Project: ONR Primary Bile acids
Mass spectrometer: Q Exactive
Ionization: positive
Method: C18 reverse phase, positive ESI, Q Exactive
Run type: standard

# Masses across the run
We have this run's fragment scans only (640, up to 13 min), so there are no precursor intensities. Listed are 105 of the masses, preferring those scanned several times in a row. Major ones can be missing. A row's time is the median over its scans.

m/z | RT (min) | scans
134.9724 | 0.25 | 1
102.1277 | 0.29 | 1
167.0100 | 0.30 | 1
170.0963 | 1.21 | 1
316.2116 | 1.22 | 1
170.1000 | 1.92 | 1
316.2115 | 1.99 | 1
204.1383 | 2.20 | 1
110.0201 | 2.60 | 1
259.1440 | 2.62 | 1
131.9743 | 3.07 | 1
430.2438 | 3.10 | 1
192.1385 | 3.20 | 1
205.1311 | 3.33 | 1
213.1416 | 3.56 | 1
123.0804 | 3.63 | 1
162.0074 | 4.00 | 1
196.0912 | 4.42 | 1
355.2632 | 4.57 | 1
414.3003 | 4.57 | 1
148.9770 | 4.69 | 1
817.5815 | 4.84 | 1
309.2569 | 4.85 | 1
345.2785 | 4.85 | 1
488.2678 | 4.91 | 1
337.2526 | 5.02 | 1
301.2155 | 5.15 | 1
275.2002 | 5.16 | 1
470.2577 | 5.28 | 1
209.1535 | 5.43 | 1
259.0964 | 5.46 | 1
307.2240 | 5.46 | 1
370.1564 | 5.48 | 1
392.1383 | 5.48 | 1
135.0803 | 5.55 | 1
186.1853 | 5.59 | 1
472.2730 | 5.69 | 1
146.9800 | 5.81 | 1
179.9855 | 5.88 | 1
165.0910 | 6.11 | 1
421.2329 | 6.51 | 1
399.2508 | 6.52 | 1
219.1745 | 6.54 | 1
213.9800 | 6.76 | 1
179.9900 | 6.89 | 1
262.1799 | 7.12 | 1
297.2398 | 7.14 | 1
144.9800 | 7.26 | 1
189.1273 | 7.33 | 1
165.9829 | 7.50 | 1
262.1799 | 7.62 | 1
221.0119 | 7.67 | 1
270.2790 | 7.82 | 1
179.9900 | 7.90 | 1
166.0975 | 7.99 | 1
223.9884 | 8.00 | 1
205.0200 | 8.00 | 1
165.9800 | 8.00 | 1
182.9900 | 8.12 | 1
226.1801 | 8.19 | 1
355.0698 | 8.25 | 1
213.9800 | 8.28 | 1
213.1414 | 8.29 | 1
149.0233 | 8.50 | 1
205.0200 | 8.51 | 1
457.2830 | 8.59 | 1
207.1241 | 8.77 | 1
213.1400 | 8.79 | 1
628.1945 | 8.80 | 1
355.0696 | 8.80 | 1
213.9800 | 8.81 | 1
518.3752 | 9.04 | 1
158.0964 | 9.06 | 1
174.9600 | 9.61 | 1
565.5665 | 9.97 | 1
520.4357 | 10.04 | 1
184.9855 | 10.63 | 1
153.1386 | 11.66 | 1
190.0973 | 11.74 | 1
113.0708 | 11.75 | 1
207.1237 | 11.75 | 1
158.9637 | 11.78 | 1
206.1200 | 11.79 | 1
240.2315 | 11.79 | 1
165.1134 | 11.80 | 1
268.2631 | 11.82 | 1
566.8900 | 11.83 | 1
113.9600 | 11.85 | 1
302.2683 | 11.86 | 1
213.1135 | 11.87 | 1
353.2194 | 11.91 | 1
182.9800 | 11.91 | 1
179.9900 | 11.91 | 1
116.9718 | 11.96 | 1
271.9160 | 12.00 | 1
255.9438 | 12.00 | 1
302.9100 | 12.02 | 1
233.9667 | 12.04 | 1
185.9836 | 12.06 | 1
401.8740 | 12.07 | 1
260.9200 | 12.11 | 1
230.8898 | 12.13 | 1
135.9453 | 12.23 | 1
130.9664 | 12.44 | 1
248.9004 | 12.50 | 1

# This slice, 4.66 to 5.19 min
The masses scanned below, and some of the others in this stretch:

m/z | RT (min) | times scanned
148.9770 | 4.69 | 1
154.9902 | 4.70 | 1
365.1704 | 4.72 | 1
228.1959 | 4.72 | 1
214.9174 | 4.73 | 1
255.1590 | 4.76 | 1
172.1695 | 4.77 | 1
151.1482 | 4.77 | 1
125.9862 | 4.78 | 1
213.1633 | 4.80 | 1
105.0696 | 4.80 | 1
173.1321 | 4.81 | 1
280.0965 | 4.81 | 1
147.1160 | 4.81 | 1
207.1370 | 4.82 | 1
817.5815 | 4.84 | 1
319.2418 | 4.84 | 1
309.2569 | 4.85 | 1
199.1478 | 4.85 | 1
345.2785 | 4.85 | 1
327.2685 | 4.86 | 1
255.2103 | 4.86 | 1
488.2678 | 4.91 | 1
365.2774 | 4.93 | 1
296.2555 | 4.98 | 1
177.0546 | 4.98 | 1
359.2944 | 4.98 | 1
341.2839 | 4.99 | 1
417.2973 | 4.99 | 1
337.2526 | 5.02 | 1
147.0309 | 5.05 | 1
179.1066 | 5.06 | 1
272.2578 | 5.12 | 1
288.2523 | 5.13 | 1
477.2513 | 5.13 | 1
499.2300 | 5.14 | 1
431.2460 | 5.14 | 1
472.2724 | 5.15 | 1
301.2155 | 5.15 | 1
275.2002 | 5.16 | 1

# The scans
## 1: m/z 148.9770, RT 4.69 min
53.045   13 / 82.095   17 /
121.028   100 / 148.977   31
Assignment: Likely inorganic or metal-containing ion. This scan alone may not settle the call.

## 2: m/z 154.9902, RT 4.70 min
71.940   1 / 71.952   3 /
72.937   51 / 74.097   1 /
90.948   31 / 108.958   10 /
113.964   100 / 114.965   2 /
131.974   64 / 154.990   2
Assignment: Likely inorganic or metal-containing ion.

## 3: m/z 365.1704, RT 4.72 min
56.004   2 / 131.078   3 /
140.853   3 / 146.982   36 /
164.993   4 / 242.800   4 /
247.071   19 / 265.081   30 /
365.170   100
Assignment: [M+Na]+ of C14H31O7P, probably bis(2-butoxyethyl) 2-hydroxyethyl phosphate, CCCCOCCOP(=O)(OCCO)OCCOCCCC.
Candidates for C14H31O7P [M+Na]+, with the chance of each: bis(2-butoxyethyl) 2-hydroxyethyl phosphate, CCCCOCCOP(=O)(OCCO)OCCOCCCC (0.73) | none of these (0.27)
Assigned peaks: 146.982: C2H5NaO4P+ | 164.993: C2H7NaO5P+ | 247.071: C8H17NaO5P+ | 265.081: C8H19NaO6P+ | 365.170: C14H31NaO7P+ (precursor)

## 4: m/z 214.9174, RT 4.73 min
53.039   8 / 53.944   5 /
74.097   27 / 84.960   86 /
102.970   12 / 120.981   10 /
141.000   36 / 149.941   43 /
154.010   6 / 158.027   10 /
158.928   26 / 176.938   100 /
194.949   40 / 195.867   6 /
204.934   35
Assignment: Likely inorganic or metal-containing ion.

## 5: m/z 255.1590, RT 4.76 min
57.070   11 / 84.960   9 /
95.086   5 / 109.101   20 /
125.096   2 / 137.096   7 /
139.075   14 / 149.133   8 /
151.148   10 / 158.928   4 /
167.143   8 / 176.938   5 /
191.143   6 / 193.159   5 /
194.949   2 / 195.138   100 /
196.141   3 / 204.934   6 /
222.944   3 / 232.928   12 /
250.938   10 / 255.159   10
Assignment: C14H23O4+; most likely C14H22O4 as [M+H]+. No structure assigned.
Assigned peaks: 57.070: C4H9+ | 95.086: C7H11+ | 109.101: C8H13+ | 137.096: C9H13O+ | 139.075: C8H11O2+ | 149.133: C11H17+ | 151.148: C11H19+ | 167.143: C11H19O+ | 191.143: C13H19O+ | 193.159: C13H21O+ | 195.138: C12H19O2+ | 255.159: C14H23O4+ (precursor)

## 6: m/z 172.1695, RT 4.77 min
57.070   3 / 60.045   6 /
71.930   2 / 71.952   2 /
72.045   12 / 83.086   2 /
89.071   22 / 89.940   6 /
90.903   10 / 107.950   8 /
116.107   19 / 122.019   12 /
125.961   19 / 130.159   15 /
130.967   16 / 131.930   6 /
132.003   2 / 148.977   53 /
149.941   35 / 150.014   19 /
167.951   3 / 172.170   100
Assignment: C10H22NO+; most likely C10H21NO as [M+H]+. No structure assigned. Much of the strong signal is not assigned to this ion.

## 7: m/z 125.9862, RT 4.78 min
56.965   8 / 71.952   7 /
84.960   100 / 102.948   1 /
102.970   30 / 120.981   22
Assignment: Likely calcium adduct ion: CaC3H4NO2+.

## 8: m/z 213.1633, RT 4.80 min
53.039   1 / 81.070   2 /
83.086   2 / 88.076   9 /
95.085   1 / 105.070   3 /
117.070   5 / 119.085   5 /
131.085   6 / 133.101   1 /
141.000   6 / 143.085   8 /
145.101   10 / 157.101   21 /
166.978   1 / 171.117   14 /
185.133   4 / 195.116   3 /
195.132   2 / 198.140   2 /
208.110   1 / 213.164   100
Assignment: Composition C16H21+; not identified further.
Candidates for C16H22O [M+H-H2O]+, with the chance of each: 1,4a-dimethyl-2,3,4,9,10,10a-hexahydrophenanthren-1-ol, CC1(O)CCCC2(C)c3ccccc3CCC12 (0.13) | 1,1,4a-trimethyl-3,4,9,9a-tetrahydro-2H-fluoren-9-ol, CC1(C)CCCC2(C)c3ccccc3C(O)C12 (0.07) | 2,4a-dimethyl-1,3,4,9,10,10a-hexahydrophenanthren-2-ol, CC1(O)CCC2(C)c3ccccc3CCC2C1 (0.05) | none of these (0.75)
Assigned peaks: 53.039: C4H5+ | 81.070: C6H9+ | 83.086: C6H11+ | 95.085: C7H11+ | 105.070: C8H9+ | 117.070: C9H9+ | 119.085: C9H11+ | 131.085: C10H11+ | 133.101: C10H13+ | 143.085: C11H11+ | 145.101: C11H13+ | 157.101: C12H13+ | 171.117: C13H15+ | 185.133: C14H17+ | 213.164: C16H21+ (precursor)

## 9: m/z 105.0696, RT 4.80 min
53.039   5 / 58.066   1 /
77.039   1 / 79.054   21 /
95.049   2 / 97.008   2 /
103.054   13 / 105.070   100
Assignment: Composition C8H9+; not identified further.
Assigned peaks: 53.039: C4H5+ | 79.054: C6H7+ | 105.070: C8H9+ (precursor)

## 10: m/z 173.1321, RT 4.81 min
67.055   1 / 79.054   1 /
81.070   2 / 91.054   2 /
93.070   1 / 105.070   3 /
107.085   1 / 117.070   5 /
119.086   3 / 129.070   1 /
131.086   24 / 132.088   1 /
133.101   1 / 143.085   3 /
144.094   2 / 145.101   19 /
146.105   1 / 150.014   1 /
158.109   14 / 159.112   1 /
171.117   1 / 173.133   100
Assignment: Composition C13H17+; not identified further.
Candidates, with the chance of each: 4,6,7-trimethyl-1,2,3,4-tetrahydronaphthalen-1-ol, Cc1cc2c(cc1C)C(O)CCC2C as [M+H-H2O]+ (0.05) | 2,2,4,7-tetramethyl-1,3-dihydroinden-1-ol, Cc1ccc(C)c2c1CC(C)(C)C2O as [M+H-H2O]+ (0.04) | 1,1,6-Trimethyl-1,2-dihydronaphthalene, Cc1ccc2c(c1)C=CCC2(C)C as [M+H]+ (0.03) | none of these (0.88)
Assigned peaks: 67.055: C5H7+ | 81.070: C6H9+ | 91.054: C7H7+ | 93.070: C7H9+ | 105.070: C8H9+ | 117.070: C9H9+ | 119.086: C9H11+ | 129.070: C10H9+ | 131.086: C10H11+ | 143.085: C11H11+ | 145.101: C11H13+ | 158.109: C12H14+• | 173.133: C13H17+ (precursor)

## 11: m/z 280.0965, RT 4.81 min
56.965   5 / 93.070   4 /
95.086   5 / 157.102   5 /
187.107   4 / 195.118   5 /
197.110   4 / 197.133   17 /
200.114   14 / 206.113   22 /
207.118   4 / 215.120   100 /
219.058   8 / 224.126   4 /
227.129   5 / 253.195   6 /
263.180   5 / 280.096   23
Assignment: Ion formula probably C18H16OP+. The selected precursor is its M+1 isotope peak.

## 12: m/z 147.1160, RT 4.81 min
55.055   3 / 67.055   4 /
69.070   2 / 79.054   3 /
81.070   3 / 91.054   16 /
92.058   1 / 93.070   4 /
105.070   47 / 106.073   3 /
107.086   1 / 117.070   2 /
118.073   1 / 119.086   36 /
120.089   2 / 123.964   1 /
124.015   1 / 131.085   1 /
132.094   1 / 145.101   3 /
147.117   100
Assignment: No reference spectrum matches. No formula scored well. Losses from the precursor: C2H4 to 119.086, C3H6 to 105.070, C4H8 to 91.054.

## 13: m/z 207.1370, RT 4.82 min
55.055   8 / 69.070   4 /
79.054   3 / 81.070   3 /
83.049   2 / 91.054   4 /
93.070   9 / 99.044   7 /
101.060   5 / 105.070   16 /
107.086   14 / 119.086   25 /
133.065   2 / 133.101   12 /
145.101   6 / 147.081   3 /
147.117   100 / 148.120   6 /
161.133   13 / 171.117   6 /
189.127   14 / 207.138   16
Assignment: Composition C13H19O2+; not identified further.
Assigned peaks: 55.055: C4H7+ | 91.054: C7H7+ | 93.070: C7H9+ | 99.044: C5H7O2+ | 101.060: C5H9O2+ | 105.070: C8H9+ | 107.086: C8H11+ | 119.086: C9H11+ | 133.101: C10H13+ | 145.101: C11H13+ | 147.117: C11H15+ | 161.133: C12H17+ | 171.117: C13H15+ | 189.127: C13H17O+ | 207.138: C13H19O2+ (precursor)

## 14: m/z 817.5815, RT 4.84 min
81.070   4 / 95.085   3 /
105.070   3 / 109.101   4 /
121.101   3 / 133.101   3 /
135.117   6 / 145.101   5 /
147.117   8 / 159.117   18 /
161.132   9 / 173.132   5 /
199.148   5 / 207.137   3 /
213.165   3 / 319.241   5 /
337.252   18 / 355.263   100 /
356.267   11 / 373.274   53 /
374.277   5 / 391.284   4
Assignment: Composition C48H81O10+; not identified further. Class: Steroids and steroid derivatives.
Assigned peaks: 81.070: C6H9+ | 135.117: C10H15+ | 145.101: C11H13+ | 147.117: C11H15+ | 159.117: C12H15+ | 161.132: C12H17+ | 173.132: C13H17+ | 199.148: C15H19+ | 337.252: C24H33O+ | 355.263: C24H35O2+ | 373.274: C24H37O3+

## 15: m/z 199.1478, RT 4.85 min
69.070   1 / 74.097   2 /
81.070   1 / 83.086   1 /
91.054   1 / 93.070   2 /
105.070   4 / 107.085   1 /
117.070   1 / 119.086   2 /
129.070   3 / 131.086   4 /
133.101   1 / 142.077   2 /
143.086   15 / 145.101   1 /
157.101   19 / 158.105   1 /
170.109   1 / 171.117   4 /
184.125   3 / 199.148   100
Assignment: Composition C15H19+; not identified further.
Assigned peaks: 69.070: C5H9+ | 81.070: C6H9+ | 83.086: C6H11+ | 91.054: C7H7+ | 93.070: C7H9+ | 105.070: C8H9+ | 107.085: C8H11+ | 117.070: C9H9+ | 119.086: C9H11+ | 129.070: C10H9+ | 131.086: C10H11+ | 133.101: C10H13+ | 143.086: C11H11+ | 145.101: C11H13+ | 157.101: C12H13+ | 171.117: C13H15+ | 184.125: C14H16+• | 199.148: C15H19+ (precursor)

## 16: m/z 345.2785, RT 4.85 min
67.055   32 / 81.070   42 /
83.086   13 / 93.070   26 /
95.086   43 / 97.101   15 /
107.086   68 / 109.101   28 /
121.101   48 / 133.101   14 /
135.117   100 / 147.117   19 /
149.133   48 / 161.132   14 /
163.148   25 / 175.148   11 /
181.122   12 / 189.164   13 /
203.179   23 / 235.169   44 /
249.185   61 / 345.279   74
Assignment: Composition C23H37O2+; not identified further.
Candidates, with the chance of each: CC(CCC(=O)O)C1CCC2C1CCC1C2CCC2CC(O)CCC21C as [M+H-H2O]+ (0.13) | CC(CCC(=O)O)C1CCC2C3CCC4CC(O)CCC4C3CCC12C as [M+H-H2O]+ (0.09) | Cardanolide, CC12CCCCC1CCC1C2CCC2(C)C(C3COC(=O)C3)CCC12 as [M+H]+ (0.03) | none of these (0.75)
Assigned peaks: 67.055: C5H7+ | 81.070: C6H9+ | 83.086: C6H11+ | 93.070: C7H9+ | 95.086: C7H11+ | 97.101: C7H13+ | 107.086: C8H11+ | 109.101: C8H13+ | 121.101: C9H13+ | 133.101: C10H13+ | 135.117: C10H15+ | 147.117: C11H15+ | 149.133: C11H17+ | 161.132: C12H17+ | 163.148: C12H19+ | 175.148: C13H19+ | 181.122: C11H17O2+ | 189.164: C14H21+ | 203.179: C15H23+ | 235.169: C15H23O2+ | 249.185: C16H25O2+ | 345.279: C23H37O2+ (precursor)

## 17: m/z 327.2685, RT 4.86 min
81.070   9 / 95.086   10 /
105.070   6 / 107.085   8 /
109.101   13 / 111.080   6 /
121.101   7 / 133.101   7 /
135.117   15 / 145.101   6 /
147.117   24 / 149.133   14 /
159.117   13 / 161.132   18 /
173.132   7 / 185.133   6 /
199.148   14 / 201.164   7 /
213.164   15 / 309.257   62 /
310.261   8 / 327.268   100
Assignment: Level 3: related to the [M+H-2H2O]+ ion of Lithocholic acid, CC(CCC(=O)O)C1CCC2C3CCC4CC(O)CCC4(C)C3CCC12C, with -CH2 (-14.0157 Da). 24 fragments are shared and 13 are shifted. That gives C23H35O+. Treat the relationship as a lead only.
Assigned peaks: 81.070: C6H9+ | 95.086: C7H11+ | 105.070: C8H9+ | 107.085: C8H11+ | 109.101: C8H13+ | 121.101: C9H13+ | 133.101: C10H13+ | 135.117: C10H15+ | 145.101: C11H13+ | 147.117: C11H15+ | 149.133: C11H17+ | 159.117: C12H15+ | 161.132: C12H17+ | 173.132: C13H17+ | 185.133: C14H17+ | 199.148: C15H19+ | 201.164: C15H21+ | 213.164: C16H21+ | 309.257: C23H33+ | 327.268: C23H35O+ (precursor)

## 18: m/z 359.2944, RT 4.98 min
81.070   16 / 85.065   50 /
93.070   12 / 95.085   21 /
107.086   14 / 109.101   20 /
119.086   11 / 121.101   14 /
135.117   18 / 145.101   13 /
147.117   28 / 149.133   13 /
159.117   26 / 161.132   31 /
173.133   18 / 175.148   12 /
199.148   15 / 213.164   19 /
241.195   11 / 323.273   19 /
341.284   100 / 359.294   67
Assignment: Composition C24H39O2+; not identified further.
Candidates, with the chance of each: CC(CCCO)C1CCC2=C3CCC4CC(O)CCC4(C)C3CC(O)C21C as [M+H-H2O]+ (0.17) | 5beta-Cholane-3alpha,7alpha,12alpha,24-tetrol, CC(CCCO)C1CCC2C3C(O)CC4CC(O)CCC4(C)C3CC(O)C12C as [M+H-2H2O]+ (0.07) | none of these (0.76)
Assigned peaks: 81.070: C6H9+ | 85.065: C5H9O+ | 93.070: C7H9+ | 95.085: C7H11+ | 107.086: C8H11+ | 109.101: C8H13+ | 119.086: C9H11+ | 121.101: C9H13+ | 135.117: C10H15+ | 145.101: C11H13+ | 147.117: C11H15+ | 149.133: C11H17+ | 159.117: C12H15+ | 161.132: C12H17+ | 173.133: C13H17+ | 175.148: C13H19+ | 199.148: C15H19+ | 213.164: C16H21+ | 241.195: C18H25+ | 323.273: C24H35+ | 341.284: C24H37O+ | 359.294: C24H39O2+ (precursor)

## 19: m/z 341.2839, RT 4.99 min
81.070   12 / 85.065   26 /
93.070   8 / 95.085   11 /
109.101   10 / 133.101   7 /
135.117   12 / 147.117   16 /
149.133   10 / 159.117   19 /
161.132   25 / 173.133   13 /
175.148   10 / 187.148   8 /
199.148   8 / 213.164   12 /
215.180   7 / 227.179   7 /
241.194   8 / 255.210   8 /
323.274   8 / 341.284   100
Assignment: Composition C24H37O+; not identified further.
Assigned peaks: 81.070: C6H9+ | 85.065: C5H9O+ | 93.070: C7H9+ | 95.085: C7H11+ | 109.101: C8H13+ | 133.101: C10H13+ | 135.117: C10H15+ | 147.117: C11H15+ | 149.133: C11H17+ | 159.117: C12H15+ | 161.132: C12H17+ | 173.133: C13H17+ | 175.148: C13H19+ | 187.148: C14H19+ | 199.148: C15H19+ | 213.164: C16H21+ | 215.180: C16H23+ | 227.179: C17H23+ | 241.194: C18H25+ | 323.274: C24H35+ | 341.284: C24H37O+ (precursor)

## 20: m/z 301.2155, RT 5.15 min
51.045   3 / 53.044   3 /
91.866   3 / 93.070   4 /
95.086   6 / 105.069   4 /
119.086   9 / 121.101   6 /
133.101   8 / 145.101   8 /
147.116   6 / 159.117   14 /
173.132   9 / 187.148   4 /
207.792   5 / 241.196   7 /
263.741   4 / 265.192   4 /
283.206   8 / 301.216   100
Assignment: Composition C20H29O2+; not identified further.
Assigned peaks: 93.070: C7H9+ | 95.086: C7H11+ | 105.069: C8H9+ | 119.086: C9H11+ | 121.101: C9H13+ | 133.101: C10H13+ | 145.101: C11H13+ | 147.116: C11H15+ | 159.117: C12H15+ | 173.132: C13H17+ | 187.148: C14H19+ | 283.206: C20H27O+ | 301.216: C20H29O2+ (precursor)

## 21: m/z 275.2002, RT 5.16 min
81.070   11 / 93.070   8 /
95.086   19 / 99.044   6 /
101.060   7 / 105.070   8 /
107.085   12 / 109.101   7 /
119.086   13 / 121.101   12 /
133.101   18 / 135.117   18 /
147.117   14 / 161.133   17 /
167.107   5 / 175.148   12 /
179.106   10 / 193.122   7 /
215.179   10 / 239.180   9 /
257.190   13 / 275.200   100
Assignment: Composition C18H27O2+; not identified further.
Assigned peaks: 81.070: C6H9+ | 93.070: C7H9+ | 95.086: C7H11+ | 99.044: C5H7O2+ | 101.060: C5H9O2+ | 105.070: C8H9+ | 107.085: C8H11+ | 109.101: C8H13+ | 119.086: C9H11+ | 121.101: C9H13+ | 133.101: C10H13+ | 135.117: C10H15+ | 147.117: C11H15+ | 161.133: C12H17+ | 167.107: C10H15O2+ | 175.148: C13H19+ | 179.106: C11H15O2+ | 193.122: C12H17O2+ | 215.179: C16H23+ | 239.180: C18H23+ | 257.190: C18H25O+ | 275.200: C18H27O2+ (precursor)

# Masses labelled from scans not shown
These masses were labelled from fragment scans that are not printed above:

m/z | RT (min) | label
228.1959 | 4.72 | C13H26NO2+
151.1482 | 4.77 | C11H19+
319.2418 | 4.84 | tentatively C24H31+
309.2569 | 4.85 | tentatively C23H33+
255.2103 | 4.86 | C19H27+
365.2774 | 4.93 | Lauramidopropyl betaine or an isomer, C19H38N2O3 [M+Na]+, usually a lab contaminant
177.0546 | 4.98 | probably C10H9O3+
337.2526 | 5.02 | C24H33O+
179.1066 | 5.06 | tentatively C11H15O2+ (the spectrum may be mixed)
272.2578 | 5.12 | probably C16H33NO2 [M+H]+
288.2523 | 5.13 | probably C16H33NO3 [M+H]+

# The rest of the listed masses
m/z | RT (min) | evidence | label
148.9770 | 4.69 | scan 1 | probably an inorganic or metal-containing ion
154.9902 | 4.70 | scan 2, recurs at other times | probably an inorganic or metal-containing ion (perhaps background, or a peak's tail)
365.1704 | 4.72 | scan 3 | likely bis(2-butoxyethyl) 2-hydroxyethyl phosphate, C14H31O7P [M+Na]+, usually a lab contaminant
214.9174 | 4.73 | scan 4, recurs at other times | probably an inorganic or metal-containing ion (perhaps background, or a peak's tail)
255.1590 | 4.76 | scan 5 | probably C14H22O4 [M+H]+
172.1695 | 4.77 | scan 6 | probably C10H21NO [M+H]+ (the spectrum may be mixed)
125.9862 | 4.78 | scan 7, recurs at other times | probably a calcium adduct ion (perhaps background, or a peak's tail)
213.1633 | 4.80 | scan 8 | C16H21+
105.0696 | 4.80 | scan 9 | C8H9+
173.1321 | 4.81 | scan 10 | C13H17+
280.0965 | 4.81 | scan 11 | perhaps an isotope peak of C18H16OP+
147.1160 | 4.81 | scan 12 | unknown
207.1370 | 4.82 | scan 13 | C13H19O2+
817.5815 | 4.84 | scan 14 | C48H81O10+
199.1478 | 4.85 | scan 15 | C15H19+
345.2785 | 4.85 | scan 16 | C23H37O2+
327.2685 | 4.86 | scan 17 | C23H35O+
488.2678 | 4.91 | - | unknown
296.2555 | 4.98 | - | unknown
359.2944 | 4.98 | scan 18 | C24H39O2+
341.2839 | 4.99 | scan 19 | C24H37O+
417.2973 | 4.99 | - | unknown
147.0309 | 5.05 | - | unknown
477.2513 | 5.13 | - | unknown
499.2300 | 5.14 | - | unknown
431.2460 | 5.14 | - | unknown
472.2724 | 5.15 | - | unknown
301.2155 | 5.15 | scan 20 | C20H29O2+
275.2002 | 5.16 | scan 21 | C18H27O2+